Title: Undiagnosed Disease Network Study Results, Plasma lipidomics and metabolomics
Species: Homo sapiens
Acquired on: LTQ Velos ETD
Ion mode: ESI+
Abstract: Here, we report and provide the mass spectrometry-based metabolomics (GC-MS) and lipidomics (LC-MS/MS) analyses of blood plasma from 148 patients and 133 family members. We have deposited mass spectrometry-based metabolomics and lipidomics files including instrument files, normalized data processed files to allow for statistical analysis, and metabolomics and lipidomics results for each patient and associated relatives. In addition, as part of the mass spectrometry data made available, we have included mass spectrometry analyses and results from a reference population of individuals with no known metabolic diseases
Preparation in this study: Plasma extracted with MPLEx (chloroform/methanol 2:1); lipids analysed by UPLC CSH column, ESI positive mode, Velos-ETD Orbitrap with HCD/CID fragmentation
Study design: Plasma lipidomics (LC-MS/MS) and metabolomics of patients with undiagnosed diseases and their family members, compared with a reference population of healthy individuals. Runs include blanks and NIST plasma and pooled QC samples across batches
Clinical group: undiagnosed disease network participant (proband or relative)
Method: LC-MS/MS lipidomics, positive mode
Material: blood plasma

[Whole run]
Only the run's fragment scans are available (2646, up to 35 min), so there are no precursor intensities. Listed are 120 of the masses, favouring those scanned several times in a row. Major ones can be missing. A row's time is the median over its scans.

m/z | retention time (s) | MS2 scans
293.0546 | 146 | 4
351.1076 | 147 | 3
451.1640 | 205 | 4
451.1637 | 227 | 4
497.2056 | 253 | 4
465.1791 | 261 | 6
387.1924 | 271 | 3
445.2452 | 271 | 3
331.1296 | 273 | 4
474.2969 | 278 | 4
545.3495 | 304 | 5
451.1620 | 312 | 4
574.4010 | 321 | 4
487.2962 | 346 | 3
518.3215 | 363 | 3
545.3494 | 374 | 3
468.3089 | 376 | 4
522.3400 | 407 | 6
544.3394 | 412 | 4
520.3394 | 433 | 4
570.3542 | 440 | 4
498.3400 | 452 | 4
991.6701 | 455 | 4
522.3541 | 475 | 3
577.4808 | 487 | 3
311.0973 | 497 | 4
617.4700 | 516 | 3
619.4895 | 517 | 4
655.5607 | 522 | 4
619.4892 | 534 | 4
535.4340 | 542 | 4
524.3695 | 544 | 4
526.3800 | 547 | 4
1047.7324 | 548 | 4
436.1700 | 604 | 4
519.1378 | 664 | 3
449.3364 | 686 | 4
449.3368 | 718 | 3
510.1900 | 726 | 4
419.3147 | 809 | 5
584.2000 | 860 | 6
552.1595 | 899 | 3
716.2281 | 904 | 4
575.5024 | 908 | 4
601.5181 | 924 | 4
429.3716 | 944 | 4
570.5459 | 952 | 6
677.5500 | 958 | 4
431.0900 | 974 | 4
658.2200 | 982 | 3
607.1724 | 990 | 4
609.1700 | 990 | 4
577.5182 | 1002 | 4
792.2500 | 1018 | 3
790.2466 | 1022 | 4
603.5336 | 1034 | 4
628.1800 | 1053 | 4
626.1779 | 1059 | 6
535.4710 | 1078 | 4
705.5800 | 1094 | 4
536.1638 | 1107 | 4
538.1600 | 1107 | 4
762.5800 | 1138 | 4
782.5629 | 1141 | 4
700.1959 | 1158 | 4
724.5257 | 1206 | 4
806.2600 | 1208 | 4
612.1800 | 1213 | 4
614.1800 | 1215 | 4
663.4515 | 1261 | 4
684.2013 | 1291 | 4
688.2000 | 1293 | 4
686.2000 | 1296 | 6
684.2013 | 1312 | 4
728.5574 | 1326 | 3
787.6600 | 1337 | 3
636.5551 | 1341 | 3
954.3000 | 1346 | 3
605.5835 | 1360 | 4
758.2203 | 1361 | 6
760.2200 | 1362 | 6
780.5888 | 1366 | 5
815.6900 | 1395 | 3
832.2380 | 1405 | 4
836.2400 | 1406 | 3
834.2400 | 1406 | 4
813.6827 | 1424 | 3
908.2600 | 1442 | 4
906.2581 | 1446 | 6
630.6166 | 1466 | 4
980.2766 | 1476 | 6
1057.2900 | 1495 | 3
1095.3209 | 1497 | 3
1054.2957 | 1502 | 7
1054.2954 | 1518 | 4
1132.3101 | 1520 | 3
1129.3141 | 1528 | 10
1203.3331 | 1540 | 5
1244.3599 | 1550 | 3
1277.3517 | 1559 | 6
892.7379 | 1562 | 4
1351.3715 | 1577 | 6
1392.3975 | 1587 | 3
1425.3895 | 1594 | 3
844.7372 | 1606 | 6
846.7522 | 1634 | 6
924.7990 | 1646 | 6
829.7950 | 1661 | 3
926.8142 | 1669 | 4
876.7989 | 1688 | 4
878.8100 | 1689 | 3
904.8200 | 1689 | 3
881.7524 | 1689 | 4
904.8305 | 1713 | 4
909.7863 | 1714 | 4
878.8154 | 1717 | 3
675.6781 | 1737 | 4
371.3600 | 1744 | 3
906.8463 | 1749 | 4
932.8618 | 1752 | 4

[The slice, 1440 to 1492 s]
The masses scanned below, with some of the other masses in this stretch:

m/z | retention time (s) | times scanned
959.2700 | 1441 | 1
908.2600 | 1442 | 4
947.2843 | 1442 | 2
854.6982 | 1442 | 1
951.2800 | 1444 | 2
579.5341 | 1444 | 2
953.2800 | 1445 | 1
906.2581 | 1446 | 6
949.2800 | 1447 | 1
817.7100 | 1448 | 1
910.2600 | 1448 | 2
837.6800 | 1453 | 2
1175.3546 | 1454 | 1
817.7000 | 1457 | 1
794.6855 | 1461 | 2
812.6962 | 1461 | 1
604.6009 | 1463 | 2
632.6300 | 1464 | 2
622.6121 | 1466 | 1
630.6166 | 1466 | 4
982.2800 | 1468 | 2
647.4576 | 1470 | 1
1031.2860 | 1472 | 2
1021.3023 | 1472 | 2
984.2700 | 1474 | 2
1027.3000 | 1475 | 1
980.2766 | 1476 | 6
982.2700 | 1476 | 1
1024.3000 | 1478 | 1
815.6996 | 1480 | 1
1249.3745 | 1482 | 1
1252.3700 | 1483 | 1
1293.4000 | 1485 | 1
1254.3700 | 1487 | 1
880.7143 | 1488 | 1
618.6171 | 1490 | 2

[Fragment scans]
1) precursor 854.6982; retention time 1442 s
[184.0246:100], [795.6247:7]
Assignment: Best ion formula, uncertain: C50H97NO7P+. A better scan would help confirm this.

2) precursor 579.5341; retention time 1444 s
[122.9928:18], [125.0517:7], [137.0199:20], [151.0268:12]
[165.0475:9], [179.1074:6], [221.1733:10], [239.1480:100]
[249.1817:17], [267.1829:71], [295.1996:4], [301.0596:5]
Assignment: Composition C37H71O4+; not identified further. A better scan would help confirm this. Much of the strong signal is not assigned to this ion.

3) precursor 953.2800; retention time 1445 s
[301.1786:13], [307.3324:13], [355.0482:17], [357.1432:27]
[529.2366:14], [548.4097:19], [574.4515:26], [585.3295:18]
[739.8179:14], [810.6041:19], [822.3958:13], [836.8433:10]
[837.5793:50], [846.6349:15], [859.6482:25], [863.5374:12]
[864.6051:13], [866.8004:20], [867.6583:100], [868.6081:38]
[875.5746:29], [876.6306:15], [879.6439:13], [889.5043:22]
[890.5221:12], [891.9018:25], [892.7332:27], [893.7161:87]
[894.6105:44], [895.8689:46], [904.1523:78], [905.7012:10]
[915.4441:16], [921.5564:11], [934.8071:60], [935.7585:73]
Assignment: Reads as siloxane background ion. A better scan would help confirm this.

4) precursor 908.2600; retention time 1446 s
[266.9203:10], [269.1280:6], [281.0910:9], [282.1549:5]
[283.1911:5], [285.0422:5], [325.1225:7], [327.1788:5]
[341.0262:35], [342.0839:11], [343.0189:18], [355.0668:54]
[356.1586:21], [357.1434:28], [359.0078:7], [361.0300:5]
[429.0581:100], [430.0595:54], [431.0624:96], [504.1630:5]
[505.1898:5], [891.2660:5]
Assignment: Reads as siloxane background ion. A better scan would help confirm this.

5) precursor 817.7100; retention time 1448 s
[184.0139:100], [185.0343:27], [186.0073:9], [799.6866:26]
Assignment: Best ion formula, uncertain: C47H98N2O6P+. A better scan would help confirm this.

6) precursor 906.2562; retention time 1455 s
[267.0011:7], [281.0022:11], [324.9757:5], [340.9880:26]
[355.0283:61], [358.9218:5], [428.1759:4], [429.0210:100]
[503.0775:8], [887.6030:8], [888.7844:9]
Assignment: Reads as siloxane background ion. A better scan would help confirm this.

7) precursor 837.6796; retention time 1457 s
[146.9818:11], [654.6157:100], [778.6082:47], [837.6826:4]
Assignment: Probably SM 42:1;O2, C47H95N2O6P, as [M+Na]+.
Fragment ions: m/z 146.9818 C2H5NaO4P+; m/z 778.6082 C44H86NNaO6P+ loss of C3H9N; m/z 837.6826 C47H95N2NaO6P+ precursor

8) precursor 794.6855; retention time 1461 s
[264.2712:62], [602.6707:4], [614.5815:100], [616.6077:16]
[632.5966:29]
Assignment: Probably HexCer 42:1;O2, C48H93NO8, as [M+H-H2O]+. A better scan would help confirm this.
Fragment ions: m/z 632.5966 C41H78NO3+

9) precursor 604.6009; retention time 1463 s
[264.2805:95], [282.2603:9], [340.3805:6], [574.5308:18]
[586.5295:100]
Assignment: Composition C40H78NO2+; not identified further. A better scan would help confirm this. Much of the strong signal is not assigned to this ion.

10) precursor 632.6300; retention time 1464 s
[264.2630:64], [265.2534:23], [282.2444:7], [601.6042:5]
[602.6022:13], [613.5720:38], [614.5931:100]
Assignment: Reads as inorganic or metal-containing ion. A better scan would help confirm this.

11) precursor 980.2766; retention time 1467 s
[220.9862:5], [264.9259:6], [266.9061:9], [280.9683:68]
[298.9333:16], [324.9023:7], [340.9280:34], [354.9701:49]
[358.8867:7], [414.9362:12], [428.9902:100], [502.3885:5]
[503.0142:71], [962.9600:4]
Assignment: Reads as siloxane background ion. A better scan would help confirm this.

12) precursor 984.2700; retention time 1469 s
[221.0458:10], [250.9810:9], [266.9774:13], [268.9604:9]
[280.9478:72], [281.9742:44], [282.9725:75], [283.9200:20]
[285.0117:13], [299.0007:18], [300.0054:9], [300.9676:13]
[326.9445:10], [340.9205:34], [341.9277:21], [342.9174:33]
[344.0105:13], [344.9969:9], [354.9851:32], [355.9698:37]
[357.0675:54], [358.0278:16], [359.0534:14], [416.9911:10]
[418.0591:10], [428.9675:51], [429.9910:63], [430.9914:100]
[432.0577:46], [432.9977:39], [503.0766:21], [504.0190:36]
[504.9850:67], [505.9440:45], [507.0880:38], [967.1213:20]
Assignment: Reads as siloxane background ion. A better scan would help confirm this.

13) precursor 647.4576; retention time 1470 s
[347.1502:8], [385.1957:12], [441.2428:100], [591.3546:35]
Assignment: Composition C42H64O3P+; not identified further. A better scan would help confirm this. Much of the strong signal is not assigned to this ion.

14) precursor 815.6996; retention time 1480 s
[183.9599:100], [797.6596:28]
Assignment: Best ion formula, uncertain: C47H96N2O6P+. A better scan would help confirm this. Much of the strong signal is not assigned to this ion.

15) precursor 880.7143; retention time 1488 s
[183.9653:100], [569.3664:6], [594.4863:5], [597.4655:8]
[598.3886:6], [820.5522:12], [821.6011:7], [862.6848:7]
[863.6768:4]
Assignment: Best ion formula, uncertain: C52H99NO7P+. A better scan would help confirm this.

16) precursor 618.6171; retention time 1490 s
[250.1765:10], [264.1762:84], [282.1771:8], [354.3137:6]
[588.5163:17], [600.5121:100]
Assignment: Composition C41H80NO2+; not identified further. A better scan would help confirm this. Much of the strong signal is not assigned to this ion.

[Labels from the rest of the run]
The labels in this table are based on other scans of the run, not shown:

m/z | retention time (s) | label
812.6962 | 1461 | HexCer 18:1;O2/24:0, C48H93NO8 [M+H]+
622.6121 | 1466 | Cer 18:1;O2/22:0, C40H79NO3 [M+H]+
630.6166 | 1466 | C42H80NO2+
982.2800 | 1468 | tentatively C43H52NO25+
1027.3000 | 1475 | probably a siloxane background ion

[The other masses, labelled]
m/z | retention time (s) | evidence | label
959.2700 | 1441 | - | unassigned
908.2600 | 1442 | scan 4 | probably a siloxane background ion
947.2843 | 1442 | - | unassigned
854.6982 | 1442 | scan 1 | tentatively C50H97NO7P+
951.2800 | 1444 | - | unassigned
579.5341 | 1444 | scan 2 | probably C37H71O4+ (the spectrum may be mixed)
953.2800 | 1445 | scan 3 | probably a siloxane background ion
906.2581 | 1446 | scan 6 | probably a siloxane background ion
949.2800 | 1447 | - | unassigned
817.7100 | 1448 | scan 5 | tentatively C47H98N2O6P+
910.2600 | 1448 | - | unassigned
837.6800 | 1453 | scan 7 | likely SM 42:1;O2, C47H95N2O6P [M+Na]+
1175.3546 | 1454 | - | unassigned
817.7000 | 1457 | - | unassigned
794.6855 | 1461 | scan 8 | likely HexCer 42:1;O2, C48H93NO8 [M+H-H2O]+
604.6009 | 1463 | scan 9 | probably C40H78NO2+ (the spectrum may be mixed)
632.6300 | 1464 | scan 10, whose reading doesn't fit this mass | unassigned
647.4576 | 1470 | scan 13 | probably C42H64O3P+ (the spectrum may be mixed)
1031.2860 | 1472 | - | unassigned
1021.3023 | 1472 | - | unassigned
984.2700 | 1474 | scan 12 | probably a siloxane background ion
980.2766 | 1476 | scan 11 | probably a siloxane background ion
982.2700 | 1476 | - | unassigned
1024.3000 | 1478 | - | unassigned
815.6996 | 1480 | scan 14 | tentatively C47H96N2O6P+ (the spectrum may be mixed)
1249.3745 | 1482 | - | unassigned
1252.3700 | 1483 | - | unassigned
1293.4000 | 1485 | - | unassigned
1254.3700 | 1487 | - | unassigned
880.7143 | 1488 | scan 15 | tentatively C52H99NO7P+
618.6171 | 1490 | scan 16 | probably C41H80NO2+ (the spectrum may be mixed)